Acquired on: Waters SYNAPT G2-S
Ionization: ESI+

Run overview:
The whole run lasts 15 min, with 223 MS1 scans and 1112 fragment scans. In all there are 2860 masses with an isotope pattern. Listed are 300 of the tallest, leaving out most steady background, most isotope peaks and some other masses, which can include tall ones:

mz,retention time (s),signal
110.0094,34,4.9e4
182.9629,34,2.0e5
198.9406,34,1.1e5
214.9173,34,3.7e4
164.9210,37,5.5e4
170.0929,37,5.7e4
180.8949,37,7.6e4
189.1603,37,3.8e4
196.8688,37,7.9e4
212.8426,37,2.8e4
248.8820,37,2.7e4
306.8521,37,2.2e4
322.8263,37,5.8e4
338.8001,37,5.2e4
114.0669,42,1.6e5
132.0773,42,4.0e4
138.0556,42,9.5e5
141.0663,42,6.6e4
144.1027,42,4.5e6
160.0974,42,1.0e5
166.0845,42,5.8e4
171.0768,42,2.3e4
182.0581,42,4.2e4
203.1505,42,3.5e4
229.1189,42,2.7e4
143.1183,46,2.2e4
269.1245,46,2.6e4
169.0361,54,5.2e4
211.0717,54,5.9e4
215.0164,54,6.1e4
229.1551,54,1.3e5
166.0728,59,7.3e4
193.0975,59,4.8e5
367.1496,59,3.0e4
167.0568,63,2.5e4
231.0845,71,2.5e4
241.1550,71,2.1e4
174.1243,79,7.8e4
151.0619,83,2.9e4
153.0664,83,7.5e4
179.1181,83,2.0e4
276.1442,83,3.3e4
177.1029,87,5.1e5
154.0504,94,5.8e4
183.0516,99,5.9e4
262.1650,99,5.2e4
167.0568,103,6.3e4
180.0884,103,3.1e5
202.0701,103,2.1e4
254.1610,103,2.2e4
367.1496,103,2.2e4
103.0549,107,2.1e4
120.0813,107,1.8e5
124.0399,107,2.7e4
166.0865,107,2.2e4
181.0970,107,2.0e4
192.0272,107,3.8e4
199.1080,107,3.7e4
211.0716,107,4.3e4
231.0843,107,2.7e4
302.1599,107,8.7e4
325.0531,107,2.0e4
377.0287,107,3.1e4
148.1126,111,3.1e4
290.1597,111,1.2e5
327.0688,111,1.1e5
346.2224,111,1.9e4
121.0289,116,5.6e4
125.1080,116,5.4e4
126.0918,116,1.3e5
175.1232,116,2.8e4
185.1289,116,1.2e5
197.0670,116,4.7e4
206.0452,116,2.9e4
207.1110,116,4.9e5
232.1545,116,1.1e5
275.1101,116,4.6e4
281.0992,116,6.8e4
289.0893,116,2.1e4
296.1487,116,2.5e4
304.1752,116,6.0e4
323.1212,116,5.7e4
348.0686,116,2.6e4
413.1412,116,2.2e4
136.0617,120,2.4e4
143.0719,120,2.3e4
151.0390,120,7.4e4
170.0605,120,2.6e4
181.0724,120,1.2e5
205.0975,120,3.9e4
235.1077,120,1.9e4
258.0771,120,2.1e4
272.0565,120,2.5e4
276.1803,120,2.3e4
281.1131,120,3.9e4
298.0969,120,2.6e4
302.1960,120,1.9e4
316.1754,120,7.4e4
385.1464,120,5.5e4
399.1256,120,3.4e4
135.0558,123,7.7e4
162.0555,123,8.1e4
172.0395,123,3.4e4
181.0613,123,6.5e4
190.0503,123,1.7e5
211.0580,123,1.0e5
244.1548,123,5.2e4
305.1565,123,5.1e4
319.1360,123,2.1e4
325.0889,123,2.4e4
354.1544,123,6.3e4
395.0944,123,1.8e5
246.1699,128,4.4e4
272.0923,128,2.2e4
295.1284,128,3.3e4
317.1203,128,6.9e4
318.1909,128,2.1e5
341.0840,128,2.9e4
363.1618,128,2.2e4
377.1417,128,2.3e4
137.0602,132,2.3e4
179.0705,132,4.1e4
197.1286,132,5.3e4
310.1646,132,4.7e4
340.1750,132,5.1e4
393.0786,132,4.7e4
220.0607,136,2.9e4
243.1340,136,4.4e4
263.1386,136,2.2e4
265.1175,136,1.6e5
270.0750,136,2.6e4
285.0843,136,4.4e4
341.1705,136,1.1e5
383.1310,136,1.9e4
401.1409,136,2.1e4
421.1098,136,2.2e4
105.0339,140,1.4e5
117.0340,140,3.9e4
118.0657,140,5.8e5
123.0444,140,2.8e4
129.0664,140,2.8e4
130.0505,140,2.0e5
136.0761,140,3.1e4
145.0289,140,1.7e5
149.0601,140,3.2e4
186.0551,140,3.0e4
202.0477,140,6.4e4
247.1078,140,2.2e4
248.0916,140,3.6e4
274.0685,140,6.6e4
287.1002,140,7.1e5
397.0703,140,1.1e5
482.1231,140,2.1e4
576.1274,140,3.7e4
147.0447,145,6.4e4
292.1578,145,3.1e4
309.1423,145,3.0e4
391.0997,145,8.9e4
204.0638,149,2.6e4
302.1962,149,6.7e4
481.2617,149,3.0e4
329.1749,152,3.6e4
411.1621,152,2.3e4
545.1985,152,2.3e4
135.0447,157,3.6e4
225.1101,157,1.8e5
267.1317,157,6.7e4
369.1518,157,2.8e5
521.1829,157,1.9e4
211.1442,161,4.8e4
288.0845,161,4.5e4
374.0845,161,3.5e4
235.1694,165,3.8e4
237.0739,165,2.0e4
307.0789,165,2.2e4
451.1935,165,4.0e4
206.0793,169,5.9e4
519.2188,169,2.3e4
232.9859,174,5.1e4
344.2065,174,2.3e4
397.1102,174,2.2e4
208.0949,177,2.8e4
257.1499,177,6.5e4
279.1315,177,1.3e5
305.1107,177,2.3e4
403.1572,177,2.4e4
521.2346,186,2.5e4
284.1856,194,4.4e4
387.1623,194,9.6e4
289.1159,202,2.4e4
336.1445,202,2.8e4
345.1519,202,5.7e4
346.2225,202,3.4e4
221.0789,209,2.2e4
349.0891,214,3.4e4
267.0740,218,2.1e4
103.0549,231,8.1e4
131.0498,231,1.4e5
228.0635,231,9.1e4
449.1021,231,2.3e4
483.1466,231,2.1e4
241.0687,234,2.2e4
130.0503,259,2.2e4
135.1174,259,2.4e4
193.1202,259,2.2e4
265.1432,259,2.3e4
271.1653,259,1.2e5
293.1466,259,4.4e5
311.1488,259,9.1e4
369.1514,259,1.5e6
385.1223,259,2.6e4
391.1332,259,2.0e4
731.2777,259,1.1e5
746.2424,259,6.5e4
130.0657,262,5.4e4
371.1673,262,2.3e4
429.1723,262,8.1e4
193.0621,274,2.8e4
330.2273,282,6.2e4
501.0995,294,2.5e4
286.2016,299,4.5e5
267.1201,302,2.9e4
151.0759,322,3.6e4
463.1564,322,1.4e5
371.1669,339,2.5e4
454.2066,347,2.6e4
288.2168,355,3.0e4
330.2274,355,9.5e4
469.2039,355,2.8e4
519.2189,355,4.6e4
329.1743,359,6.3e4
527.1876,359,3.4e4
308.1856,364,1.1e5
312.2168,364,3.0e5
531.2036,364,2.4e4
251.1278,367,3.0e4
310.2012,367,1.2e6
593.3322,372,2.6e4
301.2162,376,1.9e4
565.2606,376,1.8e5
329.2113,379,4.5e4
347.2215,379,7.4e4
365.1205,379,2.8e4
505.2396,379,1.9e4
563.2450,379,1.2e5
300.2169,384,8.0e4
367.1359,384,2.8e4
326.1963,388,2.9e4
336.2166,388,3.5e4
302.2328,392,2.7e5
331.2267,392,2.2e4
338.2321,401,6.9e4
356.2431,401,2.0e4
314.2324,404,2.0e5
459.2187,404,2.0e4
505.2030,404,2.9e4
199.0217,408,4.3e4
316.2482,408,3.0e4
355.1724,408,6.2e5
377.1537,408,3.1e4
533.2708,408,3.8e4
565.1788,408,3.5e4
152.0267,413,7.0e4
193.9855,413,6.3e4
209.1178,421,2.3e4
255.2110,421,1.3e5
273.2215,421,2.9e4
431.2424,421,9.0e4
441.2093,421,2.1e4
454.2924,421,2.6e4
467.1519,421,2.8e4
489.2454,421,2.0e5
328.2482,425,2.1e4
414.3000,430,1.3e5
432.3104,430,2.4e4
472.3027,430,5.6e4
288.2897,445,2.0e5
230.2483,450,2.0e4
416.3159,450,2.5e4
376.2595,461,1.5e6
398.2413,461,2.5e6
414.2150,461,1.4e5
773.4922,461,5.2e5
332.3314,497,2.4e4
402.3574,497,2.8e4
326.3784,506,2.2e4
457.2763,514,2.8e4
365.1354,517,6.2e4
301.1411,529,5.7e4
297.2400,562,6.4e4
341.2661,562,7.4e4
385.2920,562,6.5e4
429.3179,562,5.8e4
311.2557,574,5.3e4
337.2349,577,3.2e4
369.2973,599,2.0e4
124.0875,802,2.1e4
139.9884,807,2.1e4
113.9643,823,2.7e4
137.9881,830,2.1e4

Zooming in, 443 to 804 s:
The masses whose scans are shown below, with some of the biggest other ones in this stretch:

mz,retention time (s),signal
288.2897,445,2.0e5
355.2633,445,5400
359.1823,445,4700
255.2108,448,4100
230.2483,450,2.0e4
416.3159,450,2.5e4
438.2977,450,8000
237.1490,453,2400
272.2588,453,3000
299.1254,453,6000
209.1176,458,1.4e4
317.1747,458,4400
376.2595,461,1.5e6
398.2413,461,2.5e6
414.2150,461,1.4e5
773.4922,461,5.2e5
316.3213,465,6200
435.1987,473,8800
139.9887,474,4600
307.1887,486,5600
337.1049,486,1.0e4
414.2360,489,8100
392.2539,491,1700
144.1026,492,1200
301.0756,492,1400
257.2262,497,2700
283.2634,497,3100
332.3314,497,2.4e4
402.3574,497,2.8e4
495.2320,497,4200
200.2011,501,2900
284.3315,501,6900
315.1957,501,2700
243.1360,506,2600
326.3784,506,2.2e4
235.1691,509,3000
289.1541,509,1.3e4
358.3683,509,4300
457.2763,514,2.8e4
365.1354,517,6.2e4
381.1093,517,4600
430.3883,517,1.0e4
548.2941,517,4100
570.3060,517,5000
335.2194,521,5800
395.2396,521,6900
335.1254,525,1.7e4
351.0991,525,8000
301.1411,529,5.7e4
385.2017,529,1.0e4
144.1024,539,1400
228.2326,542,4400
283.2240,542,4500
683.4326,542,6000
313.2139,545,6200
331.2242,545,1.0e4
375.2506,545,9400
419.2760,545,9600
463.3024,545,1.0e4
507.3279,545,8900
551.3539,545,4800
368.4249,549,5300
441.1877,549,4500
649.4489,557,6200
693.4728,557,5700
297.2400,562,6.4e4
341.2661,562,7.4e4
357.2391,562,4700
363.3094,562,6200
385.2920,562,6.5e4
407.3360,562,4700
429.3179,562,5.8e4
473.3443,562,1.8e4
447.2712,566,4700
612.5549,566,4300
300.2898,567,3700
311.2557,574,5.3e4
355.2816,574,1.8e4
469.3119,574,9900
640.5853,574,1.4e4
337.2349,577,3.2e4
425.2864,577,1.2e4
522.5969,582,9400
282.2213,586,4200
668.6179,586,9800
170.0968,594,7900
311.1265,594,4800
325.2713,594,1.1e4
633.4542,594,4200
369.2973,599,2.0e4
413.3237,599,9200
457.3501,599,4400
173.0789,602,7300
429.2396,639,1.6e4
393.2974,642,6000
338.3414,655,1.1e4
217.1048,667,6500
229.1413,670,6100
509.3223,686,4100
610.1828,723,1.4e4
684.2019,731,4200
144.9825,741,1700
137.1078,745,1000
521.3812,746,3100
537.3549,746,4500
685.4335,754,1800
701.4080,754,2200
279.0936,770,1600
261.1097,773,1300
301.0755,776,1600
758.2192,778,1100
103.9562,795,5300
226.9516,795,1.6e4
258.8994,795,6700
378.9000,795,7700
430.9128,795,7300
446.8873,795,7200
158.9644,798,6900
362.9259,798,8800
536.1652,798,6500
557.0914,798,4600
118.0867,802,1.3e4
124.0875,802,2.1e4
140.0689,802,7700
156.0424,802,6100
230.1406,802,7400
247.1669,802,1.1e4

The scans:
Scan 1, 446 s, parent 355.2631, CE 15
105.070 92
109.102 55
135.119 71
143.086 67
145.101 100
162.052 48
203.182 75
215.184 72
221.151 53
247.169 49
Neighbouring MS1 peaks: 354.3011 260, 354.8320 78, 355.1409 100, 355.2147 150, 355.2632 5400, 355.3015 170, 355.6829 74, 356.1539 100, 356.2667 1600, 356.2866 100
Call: Ion formula probably C24H35O2+. Much of the strong signal is not assigned to this ion.

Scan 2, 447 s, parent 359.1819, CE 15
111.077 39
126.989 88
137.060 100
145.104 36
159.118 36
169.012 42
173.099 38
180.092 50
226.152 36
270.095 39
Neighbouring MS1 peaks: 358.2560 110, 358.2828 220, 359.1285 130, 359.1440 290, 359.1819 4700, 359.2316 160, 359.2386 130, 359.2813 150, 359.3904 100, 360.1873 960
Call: Possibly a dimer of the ion at 180.092. Small ions: 159.118 C12H15+.

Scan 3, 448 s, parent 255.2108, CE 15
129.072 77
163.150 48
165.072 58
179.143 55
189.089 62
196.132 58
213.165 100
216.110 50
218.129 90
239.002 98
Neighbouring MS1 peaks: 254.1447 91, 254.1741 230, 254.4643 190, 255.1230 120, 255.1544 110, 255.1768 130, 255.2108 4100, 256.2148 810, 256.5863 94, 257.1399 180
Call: Ion formula probably C19H27+. Possibly formed in the source. Much of the strong signal is not assigned to this ion.

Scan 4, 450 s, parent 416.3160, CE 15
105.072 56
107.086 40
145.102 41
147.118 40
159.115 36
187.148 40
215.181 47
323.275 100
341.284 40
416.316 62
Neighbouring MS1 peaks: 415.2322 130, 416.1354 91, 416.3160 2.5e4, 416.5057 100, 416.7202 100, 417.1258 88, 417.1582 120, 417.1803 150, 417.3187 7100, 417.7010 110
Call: [M+H-H2O]+ of C26H43NO4; a weak lead is Glycolithocholic acid, CC(CCC(=O)NCC(=O)O)C1CCC2C3CCC4CC(O)CCC4(C)C3CCC12C or something close to it. Class: Steroids and steroid derivatives.
Assigned peaks:
m/z 416.316 precursor
m/z 341.284 C24H37O+ (C2H5NO2 lost)
m/z 323.275 C24H35+ (C2H7NO3 lost)
m/z 215.181 C16H23+
m/z 187.148 C14H19+
m/z 147.118 C11H15+
m/z 145.102 C11H13+
m/z 107.086 C8H11+

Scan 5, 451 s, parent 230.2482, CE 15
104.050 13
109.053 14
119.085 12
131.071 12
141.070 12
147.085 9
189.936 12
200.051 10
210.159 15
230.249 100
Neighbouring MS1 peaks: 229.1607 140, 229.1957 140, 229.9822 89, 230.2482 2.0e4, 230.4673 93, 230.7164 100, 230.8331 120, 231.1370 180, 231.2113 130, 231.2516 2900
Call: Ion formula probably C14H32NO+. This scan alone may not settle the call.

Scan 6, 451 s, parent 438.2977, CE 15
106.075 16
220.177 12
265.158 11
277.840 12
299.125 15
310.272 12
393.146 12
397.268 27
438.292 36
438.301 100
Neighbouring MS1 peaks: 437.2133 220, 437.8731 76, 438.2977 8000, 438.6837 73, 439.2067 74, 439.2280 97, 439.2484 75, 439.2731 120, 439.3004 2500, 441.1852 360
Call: Ion formula C26H41NNaO3+; adduct and structure open. Another ion of the same compound would help confirm this.

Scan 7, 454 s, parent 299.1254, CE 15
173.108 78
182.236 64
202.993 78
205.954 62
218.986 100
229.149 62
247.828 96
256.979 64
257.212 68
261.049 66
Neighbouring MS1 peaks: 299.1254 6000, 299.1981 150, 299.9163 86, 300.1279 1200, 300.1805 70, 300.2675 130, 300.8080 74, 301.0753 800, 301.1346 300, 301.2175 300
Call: Ion formula probably C16H20NaO4+. Another ion of the same compound would help confirm this. Much of the strong signal is not assigned to this ion.

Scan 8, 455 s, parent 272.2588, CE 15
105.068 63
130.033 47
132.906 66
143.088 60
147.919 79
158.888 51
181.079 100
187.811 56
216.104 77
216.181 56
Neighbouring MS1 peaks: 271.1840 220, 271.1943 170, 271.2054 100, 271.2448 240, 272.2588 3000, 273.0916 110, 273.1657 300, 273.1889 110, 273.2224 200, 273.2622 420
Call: Ion formula probably C16H34NO2+. Much of the strong signal is not assigned to this ion.

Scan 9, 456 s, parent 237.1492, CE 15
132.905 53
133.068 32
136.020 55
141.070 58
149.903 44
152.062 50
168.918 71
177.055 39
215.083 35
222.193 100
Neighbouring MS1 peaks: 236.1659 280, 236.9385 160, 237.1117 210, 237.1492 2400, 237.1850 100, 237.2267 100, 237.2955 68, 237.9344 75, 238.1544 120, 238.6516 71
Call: Ion formula probably C14H21O3+. This scan alone may not settle the call. Much of the strong signal is not assigned to this ion.

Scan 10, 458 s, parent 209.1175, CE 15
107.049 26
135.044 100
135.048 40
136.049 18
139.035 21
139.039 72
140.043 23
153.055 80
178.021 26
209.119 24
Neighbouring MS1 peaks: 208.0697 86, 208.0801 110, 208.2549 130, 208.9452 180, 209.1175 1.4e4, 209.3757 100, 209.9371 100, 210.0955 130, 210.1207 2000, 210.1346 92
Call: Ion formula C12H17O3+; adduct and structure open.
Assigned peaks:
m/z 209.119 precursor
m/z 153.055 C8H9O3+ (C4H8 lost)
m/z 139.039 C7H7O3+ (C5H10 lost)
m/z 135.044 C8H7O2+ (C4H10O lost)
m/z 107.049 C7H7O+ (C5H10O2 lost)
Structure candidates for C12H16O3 [M+H]+, most likely first:
Primin, CCCCCC1=CC(=O)C=C(OC)C1=O: 0.07
2-methoxy-5-pentylcyclohexa-2,5-diene-1,4-dione, CCCCCC1=CC(=O)C(OC)=CC1=O: 0.04
something else: 0.89

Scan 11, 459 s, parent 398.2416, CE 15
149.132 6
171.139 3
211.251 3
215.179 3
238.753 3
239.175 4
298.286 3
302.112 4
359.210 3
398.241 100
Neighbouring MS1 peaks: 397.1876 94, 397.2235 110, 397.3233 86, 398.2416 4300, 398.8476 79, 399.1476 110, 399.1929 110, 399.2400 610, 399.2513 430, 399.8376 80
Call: Ion formula C21H33N3NaO3+; adduct and structure open. Another ion of the same compound would help confirm this.

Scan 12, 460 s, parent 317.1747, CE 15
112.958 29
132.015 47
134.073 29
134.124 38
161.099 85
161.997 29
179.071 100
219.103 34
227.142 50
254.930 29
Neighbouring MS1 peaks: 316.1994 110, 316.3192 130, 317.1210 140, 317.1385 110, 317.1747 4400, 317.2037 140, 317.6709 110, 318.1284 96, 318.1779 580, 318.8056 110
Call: Not annotated.

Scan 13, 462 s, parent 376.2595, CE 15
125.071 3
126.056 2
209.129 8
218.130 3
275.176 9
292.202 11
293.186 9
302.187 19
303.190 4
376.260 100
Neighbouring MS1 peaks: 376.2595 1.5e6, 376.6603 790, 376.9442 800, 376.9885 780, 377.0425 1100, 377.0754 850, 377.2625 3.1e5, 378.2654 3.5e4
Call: Appears at about the same time as scan 11, and together they fit one molecule, C21H33N3O3, as [M+Na]+ there and [M+H]+ here. [M+H]+ of C21H33N3O3, probably CC(C)(C)C(=O)Nc1cc(NC(=O)C(C)(C)C)cc(NC(=O)C(C)(C)C)c1.
Assigned peaks:
m/z 376.260 precursor
m/z 302.187 C17H24N3O2+ (C4H10O lost)
m/z 293.186 C16H25N2O3+ (C5H9N lost)
m/z 292.202 C16H26N3O2+ (C5H8O lost)
m/z 275.176 C16H23N2O2+ (C5H11NO lost)
m/z 218.130 C12H16N3O+ (C9H18O2 lost)
m/z 209.129 C11H17N2O2+ (C10H17NO lost)
m/z 126.056 C6H8NO2+
m/z 125.071 C6H9N2O+
Structure candidates for C21H33N3O3 [M+H]+, most likely first:
CC(C)(C)C(=O)Nc1cc(NC(=O)C(C)(C)C)cc(NC(=O)C(C)(C)C)c1: 0.70
something else: 0.30

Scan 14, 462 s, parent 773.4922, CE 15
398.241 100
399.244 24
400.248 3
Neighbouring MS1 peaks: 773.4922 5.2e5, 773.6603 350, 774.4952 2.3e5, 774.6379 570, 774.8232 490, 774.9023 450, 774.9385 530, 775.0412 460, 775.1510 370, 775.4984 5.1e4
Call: Comes out with scan 13, and the two masses fit one molecule, C21H33N3O3, as [M+H]+ there and [2M+Na]+ here. That would make the ion C42H66N6NaO6+.

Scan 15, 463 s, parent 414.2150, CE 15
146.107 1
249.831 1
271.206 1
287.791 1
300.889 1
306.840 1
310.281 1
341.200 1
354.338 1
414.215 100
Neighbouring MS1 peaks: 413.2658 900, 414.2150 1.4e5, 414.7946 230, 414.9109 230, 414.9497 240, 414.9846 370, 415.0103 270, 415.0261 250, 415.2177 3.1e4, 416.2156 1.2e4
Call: Appears at about the same time as scan 13, and together they fit one molecule, C21H33N3O3, as [M+H]+ there and [M+K]+ here. The ion is then C21H33KN3O3+.

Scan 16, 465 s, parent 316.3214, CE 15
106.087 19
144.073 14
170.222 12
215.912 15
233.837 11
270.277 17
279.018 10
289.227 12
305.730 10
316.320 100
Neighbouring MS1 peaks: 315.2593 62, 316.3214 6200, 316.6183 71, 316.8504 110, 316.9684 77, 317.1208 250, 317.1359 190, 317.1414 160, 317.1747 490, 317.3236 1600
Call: Ion formula probably C19H42NO2+.

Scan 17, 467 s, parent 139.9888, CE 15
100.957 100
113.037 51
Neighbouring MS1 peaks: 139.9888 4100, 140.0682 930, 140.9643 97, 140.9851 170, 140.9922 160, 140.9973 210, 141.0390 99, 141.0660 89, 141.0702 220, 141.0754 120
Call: Reads as inorganic or metal-containing ion. This scan alone may not settle the call.

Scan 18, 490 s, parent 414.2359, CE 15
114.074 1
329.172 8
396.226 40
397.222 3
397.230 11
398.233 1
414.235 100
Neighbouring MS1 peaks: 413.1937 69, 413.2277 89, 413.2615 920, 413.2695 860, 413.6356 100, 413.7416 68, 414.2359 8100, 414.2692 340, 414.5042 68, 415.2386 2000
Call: Precursor loses H2O to 396.226. Ranked ion formulas (unconfirmed): C23H32N3O4+ 0.20.

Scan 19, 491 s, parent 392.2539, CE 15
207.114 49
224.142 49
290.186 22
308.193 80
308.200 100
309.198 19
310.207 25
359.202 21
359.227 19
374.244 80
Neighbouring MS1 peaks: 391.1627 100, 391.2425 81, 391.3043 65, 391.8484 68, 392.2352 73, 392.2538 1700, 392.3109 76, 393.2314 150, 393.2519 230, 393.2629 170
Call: Ion formula probably C21H34N3O4+.
Assigned peaks:
m/z 374.244 C21H32N3O3+ (H2O lost)
m/z 290.186 C16H24N3O2+ (C5H10O2 lost)
m/z 207.114 C11H15N2O2+ (C10H19NO2 lost)

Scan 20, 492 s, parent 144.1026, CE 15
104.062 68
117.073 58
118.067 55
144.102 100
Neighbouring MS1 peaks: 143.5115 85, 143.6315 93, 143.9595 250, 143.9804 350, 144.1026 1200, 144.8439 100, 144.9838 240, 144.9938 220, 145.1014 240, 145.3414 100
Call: Ion formula probably C7H14NO2+. Much of the strong signal is not assigned to this ion. The spectrum may be mixed.

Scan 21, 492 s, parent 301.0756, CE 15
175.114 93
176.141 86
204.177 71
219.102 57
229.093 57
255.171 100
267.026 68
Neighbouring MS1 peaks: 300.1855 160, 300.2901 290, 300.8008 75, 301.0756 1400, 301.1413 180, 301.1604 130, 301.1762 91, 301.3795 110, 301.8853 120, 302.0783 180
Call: Ion formula probably C18H15NaOP+. Another ion of the same compound would help confirm this. Much of the strong signal is not assigned to this ion. The spectrum may be mixed.

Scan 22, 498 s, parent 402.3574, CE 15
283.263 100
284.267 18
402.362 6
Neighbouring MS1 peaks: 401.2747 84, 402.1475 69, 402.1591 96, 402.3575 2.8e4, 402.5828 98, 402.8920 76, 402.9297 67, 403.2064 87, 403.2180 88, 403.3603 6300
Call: Likely 2-hexadecanoyloxyethyl-bis(2-hydroxyethyl)-methylazanium, CCCCCCCCCCCCCCCC(=O)OCC[N+](C)(CCO)CCO or a close isomer (C23H48NO4, [M]+).
Assigned peaks:
m/z 402.362 precursor
m/z 283.263 C18H35O2+ (C5H13NO2 lost)

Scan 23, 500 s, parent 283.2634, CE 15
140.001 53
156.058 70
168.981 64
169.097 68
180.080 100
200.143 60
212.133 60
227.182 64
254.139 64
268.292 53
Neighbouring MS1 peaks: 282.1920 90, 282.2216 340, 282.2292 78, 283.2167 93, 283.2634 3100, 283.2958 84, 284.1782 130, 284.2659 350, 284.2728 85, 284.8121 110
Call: Elutes with scan 22, whose fragments include this mass, so it may be a piece formed before the scan. From this scan alone: Ion formula C18H35O2+; adduct and structure open. Possibly formed in the source. Much of the strong signal is not assigned to this ion.

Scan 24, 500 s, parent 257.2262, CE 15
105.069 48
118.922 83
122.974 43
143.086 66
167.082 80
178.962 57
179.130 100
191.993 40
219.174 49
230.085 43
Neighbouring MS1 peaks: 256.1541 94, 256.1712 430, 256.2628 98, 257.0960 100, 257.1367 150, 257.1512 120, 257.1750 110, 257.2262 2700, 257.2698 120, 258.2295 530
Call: Ion formula probably C19H29+. This scan alone may not settle the call. Much of the strong signal is not assigned to this ion.

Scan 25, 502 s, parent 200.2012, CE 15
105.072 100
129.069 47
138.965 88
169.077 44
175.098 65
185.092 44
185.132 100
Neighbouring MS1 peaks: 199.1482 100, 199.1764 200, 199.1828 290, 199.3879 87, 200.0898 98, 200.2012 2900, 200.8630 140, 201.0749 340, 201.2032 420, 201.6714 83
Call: Ion formula probably C12H26NO+. Much of the strong signal is not assigned to this ion.

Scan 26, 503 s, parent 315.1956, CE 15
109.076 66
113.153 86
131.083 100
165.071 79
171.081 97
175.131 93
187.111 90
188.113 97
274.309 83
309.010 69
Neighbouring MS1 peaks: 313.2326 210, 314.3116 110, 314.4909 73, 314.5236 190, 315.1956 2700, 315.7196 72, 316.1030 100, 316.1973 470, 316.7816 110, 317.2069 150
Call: Ion formula C20H27O3+; adduct and structure open. This scan alone may not settle the call. Much of the strong signal is not assigned to this ion.

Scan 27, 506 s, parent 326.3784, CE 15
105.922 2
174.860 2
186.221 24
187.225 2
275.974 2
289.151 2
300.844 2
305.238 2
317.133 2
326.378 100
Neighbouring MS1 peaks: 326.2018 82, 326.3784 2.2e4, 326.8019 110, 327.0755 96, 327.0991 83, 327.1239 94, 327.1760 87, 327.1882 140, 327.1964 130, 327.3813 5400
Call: [M]+ of C22H48N; a weak lead is Didecyl-dimethylammonium, CCCCCCCCCC[N+](C)(C)CCCCCCCCCC or something close to it. Class: Organonitrogen compounds.
Assigned peaks:
m/z 326.378 precursor
m/z 186.221 C12H28N+ (C10H20 lost)

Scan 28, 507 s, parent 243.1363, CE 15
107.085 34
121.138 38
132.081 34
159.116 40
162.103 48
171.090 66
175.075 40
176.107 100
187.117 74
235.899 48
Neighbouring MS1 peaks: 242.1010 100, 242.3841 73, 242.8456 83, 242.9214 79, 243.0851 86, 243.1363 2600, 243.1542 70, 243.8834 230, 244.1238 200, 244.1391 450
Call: Precursor loses C5H8 to 175.075.

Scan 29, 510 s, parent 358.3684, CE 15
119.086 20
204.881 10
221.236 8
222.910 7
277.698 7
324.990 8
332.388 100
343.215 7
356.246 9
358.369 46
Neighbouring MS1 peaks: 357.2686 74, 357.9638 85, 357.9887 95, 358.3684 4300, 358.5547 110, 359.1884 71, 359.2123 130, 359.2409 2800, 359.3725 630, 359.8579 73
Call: Ion formula probably C22H48NO2+. This scan alone may not settle the call. Much of the strong signal is not assigned to this ion.

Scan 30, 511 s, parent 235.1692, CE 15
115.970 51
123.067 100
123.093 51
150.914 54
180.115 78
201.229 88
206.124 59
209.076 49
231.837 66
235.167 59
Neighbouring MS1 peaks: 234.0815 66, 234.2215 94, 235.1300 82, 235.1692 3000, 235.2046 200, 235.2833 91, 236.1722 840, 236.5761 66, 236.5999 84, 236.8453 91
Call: Ion formula probably C15H23O2+. This scan alone may not settle the call. Much of the strong signal is not assigned to this ion.

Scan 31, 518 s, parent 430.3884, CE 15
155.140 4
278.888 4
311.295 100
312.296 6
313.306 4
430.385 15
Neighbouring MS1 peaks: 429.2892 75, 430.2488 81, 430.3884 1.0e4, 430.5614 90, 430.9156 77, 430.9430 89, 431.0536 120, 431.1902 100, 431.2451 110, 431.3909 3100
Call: [M]+ of C25H52NO4; a weak lead is bis(2-hydroxyethyl)-methyl-(2-octadecanoyloxyethyl)azanium, CCCCCCCCCCCCCCCCCC(=O)OCC[N+](C)(CCO)CCO or something close to it. This scan alone may not settle the call.
Assigned peaks:
m/z 430.385 precursor
m/z 311.295 C20H39O2+ (C5H13NO2 lost)

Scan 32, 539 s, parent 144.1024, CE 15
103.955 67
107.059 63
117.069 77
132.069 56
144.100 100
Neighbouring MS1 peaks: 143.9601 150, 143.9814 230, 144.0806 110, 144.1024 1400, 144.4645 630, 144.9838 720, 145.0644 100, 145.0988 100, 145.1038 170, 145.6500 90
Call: Ion formula probably C7H14NO2+. The spectrum may be mixed.

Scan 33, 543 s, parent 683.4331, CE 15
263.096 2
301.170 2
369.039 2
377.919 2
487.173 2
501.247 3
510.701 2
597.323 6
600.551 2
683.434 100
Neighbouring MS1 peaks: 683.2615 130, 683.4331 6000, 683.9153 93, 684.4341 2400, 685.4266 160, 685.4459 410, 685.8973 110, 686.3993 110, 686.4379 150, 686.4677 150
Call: Ion formula probably C37H63O11+. This scan alone may not settle the call.

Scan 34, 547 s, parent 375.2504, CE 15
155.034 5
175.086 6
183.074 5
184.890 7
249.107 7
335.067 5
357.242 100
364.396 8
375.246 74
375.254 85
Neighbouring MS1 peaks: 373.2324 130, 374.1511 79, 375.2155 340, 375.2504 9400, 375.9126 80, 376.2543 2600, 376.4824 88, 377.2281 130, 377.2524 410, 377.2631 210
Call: Precursor loses H2O to 357.242. Ranked ion formulas (unconfirmed): C18H35N2O6+ 0.51. Top candidate: [M+H]+ of C18H34N2O6. Under C18H35N2O6+: peaks explained: 357.242 C18H33N2O5+, 249.107 C9H17N2O6+, 175.086 C10H11N2O+, 155.034 C7H7O4+.

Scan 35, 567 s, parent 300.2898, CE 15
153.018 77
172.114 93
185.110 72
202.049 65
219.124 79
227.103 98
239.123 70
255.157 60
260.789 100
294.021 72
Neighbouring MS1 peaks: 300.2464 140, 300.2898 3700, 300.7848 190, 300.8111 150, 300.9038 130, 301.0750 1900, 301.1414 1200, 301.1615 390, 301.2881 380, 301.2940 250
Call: Ion formula probably C18H38NO2+. Much of the strong signal is not assigned to this ion.

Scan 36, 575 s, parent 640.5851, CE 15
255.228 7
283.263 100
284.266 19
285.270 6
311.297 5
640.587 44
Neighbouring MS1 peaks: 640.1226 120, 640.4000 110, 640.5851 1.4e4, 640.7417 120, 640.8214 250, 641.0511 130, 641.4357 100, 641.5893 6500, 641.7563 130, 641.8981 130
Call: Ion formula probably C39H78NO5+. This scan alone may not settle the call.
Assigned peaks:
m/z 640.587 precursor
m/z 311.297 C20H39O2+
m/z 283.263 C18H35O2+

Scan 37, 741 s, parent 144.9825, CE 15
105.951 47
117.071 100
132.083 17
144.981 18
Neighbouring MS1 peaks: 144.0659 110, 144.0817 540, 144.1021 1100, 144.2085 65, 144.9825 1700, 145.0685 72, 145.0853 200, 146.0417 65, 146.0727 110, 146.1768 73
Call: Ion formula probably C5H2N2NaS+. This scan alone may not settle the call. Much of the strong signal is not assigned to this ion.

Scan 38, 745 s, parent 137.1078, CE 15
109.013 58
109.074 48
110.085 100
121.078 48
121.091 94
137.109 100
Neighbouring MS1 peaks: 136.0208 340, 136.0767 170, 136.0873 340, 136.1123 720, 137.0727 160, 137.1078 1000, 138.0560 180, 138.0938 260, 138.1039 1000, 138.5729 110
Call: Ion formula probably C8H13N2+. The spectrum may be mixed.

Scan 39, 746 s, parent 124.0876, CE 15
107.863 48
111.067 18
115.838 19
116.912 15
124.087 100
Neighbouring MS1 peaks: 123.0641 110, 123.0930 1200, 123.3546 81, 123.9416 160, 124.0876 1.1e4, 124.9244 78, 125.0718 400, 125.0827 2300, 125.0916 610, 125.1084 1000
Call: Ion formula probably C6H10N3+. This scan alone may not settle the call.

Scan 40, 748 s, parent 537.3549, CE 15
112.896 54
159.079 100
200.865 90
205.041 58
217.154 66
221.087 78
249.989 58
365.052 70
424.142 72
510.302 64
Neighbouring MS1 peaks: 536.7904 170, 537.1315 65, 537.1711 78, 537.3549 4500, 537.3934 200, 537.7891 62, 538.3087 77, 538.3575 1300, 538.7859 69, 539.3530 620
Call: Ion formula probably C29H54KO6+. Another ion of the same compound would help confirm this. Much of the strong signal is not assigned to this ion.

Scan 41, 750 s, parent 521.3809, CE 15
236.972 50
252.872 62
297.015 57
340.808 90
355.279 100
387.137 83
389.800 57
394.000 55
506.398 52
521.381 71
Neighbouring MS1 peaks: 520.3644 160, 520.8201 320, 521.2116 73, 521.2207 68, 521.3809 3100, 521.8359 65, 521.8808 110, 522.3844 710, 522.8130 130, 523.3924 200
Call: Ion formula probably C29H54NaO6+. This scan alone may not settle the call. Much of the strong signal is not assigned to this ion.

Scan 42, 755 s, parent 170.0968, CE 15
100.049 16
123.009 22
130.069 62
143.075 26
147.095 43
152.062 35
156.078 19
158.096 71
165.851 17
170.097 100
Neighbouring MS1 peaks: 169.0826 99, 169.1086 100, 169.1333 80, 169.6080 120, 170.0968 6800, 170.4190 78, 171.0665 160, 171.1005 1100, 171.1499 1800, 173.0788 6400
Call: Ion formula probably C12H12N+. Much of the strong signal is not assigned to this ion.

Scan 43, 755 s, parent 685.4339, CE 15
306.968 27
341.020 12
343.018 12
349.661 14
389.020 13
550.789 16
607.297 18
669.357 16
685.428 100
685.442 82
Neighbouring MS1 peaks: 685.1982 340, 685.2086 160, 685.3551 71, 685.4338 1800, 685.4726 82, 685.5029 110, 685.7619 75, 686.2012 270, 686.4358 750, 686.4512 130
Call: Ion formula C42H63NaO4P+; adduct and structure open. Another ion of the same compound would help confirm this.

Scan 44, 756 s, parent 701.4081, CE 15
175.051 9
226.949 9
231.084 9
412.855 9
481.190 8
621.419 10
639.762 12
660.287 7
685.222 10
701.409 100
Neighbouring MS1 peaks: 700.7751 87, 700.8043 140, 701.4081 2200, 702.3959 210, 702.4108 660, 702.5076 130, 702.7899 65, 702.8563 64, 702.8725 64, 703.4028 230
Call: Ion formula probably C42H63KO4P+. Another ion of the same compound would help confirm this.

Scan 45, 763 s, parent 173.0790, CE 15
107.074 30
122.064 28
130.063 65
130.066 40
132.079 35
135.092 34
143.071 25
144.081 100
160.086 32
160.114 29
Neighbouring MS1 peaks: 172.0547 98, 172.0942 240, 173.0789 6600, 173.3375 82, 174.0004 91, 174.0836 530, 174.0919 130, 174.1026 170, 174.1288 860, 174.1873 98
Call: No confident match or formula.

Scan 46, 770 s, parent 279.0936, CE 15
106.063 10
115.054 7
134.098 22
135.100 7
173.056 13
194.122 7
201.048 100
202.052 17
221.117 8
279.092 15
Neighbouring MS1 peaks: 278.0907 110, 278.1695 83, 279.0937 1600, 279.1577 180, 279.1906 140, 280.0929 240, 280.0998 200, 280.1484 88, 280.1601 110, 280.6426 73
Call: [M+H]+ of C18H15OP; best candidate, uncertain: Triphenylphosphine oxide, O=P(c1ccccc1)(c1ccccc1)c1ccccc1. Class: Benzene and substituted derivatives.
Assigned peaks:
m/z 279.092 precursor
m/z 201.048 C12H10OP+ (C6H6 lost)
Structure candidates for C18H15OP [M+H]+, most likely first:
Triphenylphosphine oxide, O=P(c1ccccc1)(c1ccccc1)c1ccccc1: 0.61
something else: 0.39

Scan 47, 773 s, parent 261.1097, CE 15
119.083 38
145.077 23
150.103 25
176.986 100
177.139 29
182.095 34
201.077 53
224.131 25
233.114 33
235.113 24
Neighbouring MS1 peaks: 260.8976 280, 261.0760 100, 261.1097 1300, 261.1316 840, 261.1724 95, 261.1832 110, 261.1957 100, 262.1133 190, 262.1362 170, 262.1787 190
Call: Precursor loses CO to 233.114. The spectrum may be mixed.

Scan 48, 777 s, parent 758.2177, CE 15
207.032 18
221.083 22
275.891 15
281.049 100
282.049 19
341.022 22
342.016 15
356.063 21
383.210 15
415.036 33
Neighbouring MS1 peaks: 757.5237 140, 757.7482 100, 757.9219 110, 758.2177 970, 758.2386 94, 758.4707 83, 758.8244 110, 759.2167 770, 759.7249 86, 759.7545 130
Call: Reads as siloxane background ion. This scan alone may not settle the call. The spectrum may be mixed.

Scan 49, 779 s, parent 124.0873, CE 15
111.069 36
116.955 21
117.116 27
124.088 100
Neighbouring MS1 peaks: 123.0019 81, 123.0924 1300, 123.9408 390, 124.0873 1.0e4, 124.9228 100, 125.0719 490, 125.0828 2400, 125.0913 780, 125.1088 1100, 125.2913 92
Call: Ion formula C6H10N3+; adduct and structure open. This scan alone may not settle the call.

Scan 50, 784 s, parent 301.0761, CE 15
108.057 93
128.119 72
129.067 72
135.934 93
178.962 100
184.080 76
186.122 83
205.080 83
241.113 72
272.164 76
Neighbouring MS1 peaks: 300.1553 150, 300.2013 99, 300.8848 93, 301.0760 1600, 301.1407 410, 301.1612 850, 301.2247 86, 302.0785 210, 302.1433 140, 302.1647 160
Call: Ion formula C18H15NaOP+; adduct and structure open. Another ion of the same compound would help confirm this. Much of the strong signal is not assigned to this ion. The spectrum may be mixed.

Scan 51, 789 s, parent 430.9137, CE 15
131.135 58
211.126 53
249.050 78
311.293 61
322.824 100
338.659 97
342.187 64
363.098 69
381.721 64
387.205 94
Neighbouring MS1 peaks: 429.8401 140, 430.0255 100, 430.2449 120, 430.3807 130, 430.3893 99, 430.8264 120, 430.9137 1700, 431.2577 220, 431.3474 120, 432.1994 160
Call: Reads as salt cluster ion. This scan alone may not settle the call. The spectrum may be mixed.

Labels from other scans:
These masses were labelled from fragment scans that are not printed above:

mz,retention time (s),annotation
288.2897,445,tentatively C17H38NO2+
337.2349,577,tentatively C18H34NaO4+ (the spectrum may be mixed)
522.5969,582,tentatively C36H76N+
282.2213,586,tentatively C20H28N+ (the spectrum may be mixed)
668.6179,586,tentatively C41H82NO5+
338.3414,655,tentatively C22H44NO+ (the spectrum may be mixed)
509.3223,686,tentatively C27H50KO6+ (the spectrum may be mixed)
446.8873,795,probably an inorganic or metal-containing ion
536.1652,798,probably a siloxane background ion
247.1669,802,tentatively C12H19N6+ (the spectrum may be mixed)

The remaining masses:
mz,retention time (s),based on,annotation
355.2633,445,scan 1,tentatively C24H35O2+ (the spectrum may be mixed)
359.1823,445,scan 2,no label
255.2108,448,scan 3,tentatively C19H27+ (the spectrum may be mixed)
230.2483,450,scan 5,tentatively C14H32NO+
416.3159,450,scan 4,"tentatively Glycolithocholic acid or an isomer, C26H43NO4 [M+H-H2O]+"
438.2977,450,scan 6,probably C26H41NNaO3+
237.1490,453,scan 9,tentatively C14H21O3+ (the spectrum may be mixed)
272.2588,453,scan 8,tentatively C16H34NO2+ (the spectrum may be mixed)
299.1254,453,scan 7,tentatively C16H20NaO4+ (the spectrum may be mixed)
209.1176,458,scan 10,C12H17O3+
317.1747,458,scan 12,no label
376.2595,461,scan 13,"likely CC(C)(C)C(=O)Nc1cc(NC(=O)C(C)(C)C)cc(NC(=O)C(C)(C)C)c1, C21H33N3O3 [M+H]+, usually a lab contaminant"
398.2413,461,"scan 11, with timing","probably [M+Na]+ of the molecule that gives 376.2595 (C21H33N3O3), usually a lab contaminant"
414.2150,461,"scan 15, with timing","probably [M+K]+ of the molecule that gives 376.2595 (C21H33N3O3), usually a lab contaminant"
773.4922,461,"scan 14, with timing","probably [2M+Na]+ of the molecule that gives 376.2595 (C21H33N3O3), usually a lab contaminant"
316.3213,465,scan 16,tentatively C19H42NO2+
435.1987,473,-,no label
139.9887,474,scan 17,probably an inorganic or metal-containing ion
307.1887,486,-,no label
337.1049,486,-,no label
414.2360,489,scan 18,no label
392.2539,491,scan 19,tentatively C21H34N3O4+
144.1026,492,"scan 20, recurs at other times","tentatively C7H14NO2+ (the spectrum may be mixed) (perhaps background, or a peak's tail)"
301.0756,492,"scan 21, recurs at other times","tentatively C18H15NaOP+ (the spectrum may be mixed) (perhaps background, or a peak's tail)"
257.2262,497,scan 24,tentatively C19H29+ (the spectrum may be mixed)
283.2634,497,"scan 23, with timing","C18H35O2+, probably an in-source fragment of the molecule that gives 402.3574 (C23H48NO4), usually a lab contaminant"
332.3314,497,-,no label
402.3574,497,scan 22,"likely 2-hexadecanoyloxyethyl-bis(2-hydroxyethyl)-methylazanium or an isomer, C23H48NO4 [M]+, usually a lab contaminant"
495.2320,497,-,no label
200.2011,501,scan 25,tentatively C12H26NO+ (the spectrum may be mixed)
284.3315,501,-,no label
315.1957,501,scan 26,probably C20H27O3+ (the spectrum may be mixed)
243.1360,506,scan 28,no label
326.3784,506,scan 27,"tentatively Didecyl-dimethylammonium or an isomer, C22H48N [M]+, usually a lab contaminant"
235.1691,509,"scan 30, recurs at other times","tentatively C15H23O2+ (the spectrum may be mixed) (perhaps background, or a peak's tail)"
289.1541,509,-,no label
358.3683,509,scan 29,tentatively C22H48NO2+ (the spectrum may be mixed)
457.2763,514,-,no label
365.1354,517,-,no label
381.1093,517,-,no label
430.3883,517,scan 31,"tentatively bis(2-hydroxyethyl)-methyl-(2-octadecanoyloxyethyl)azanium or an isomer, C25H52NO4 [M]+, usually a lab contaminant"
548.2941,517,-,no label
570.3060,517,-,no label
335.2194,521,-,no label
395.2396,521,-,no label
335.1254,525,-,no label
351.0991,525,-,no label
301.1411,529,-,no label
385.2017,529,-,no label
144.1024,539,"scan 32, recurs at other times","tentatively C7H14NO2+ (the spectrum may be mixed) (perhaps background, or a peak's tail)"
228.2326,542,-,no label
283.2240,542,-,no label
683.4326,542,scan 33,tentatively C37H63O11+
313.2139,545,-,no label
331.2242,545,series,"likely a PEG-type polymer or detergent, in a series with steps of C2H4O"
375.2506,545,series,"likely a PEG-type polymer or detergent, in a series with steps of C2H4O"
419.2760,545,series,"likely a PEG-type polymer or detergent, in a series with steps of C2H4O"
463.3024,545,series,"likely a PEG-type polymer or detergent, in a series with steps of C2H4O"
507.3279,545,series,"likely a PEG-type polymer or detergent, in a series with steps of C2H4O"
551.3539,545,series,"likely a PEG-type polymer or detergent, in a series with steps of C2H4O"
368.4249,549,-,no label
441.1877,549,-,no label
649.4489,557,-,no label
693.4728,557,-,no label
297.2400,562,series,"likely a PEG-type polymer or detergent, in a series with steps of C2H4O"
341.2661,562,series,"likely a PEG-type polymer or detergent, in a series with steps of C2H4O"
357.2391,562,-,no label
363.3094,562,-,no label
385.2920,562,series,"likely a PEG-type polymer or detergent, in a series with steps of C2H4O"
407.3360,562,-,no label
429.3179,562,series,"likely a PEG-type polymer or detergent, in a series with steps of C2H4O"
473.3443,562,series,"likely a PEG-type polymer or detergent, in a series with steps of C2H4O"
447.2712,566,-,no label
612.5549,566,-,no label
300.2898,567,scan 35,tentatively C18H38NO2+ (the spectrum may be mixed)
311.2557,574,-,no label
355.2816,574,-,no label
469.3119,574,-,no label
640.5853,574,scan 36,tentatively C39H78NO5+
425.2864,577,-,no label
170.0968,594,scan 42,tentatively C12H12N+ (the spectrum may be mixed)
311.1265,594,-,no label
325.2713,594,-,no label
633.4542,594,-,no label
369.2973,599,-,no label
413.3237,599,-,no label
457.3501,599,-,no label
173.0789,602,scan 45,no label
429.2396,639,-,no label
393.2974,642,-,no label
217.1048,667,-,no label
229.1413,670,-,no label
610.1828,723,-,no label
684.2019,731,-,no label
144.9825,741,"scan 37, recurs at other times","tentatively C5H2N2NaS+ (the spectrum may be mixed) (perhaps background, or a peak's tail)"
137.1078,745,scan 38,tentatively C8H13N2+ (the spectrum may be mixed)
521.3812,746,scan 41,tentatively C29H54NaO6+ (the spectrum may be mixed)
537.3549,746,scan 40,tentatively C29H54KO6+ (the spectrum may be mixed)
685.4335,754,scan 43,probably C42H63NaO4P+
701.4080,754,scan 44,tentatively C42H63KO4P+
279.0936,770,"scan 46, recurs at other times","tentatively Triphenylphosphine oxide, C18H15OP [M+H]+, usually a lab contaminant (perhaps background, or a peak's tail)"
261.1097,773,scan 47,no label
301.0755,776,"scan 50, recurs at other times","probably C18H15NaOP+ (the spectrum may be mixed) (perhaps background, or a peak's tail)"
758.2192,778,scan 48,probably a siloxane background ion
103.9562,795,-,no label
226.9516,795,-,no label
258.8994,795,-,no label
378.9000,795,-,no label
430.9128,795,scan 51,probably a salt cluster ion
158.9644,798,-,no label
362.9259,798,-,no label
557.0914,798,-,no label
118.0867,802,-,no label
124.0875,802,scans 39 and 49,tentatively C6H10N3+
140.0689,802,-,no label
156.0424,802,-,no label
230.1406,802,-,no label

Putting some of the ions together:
- At 461 s, 4 masses probably come from one molecule, likely CC(C)(C)C(=O)Nc1cc(NC(=O)C(C)(C)C)cc(NC(=O)C(C)(C)C)c1 (C21H33N3O3), usually a lab contaminant: 376.2595 [M+H]+, 398.2413 [M+Na]+, 414.2150 [M+K]+ and 773.4922 [2M+Na]+.
- At 497 s, 2 masses probably come from one molecule, likely 2-hexadecanoyloxyethyl-bis(2-hydroxyethyl)-methylazanium or an isomer (C23H48NO4), usually a lab contaminant: 402.3574 [M]+ and 283.2634 fragment.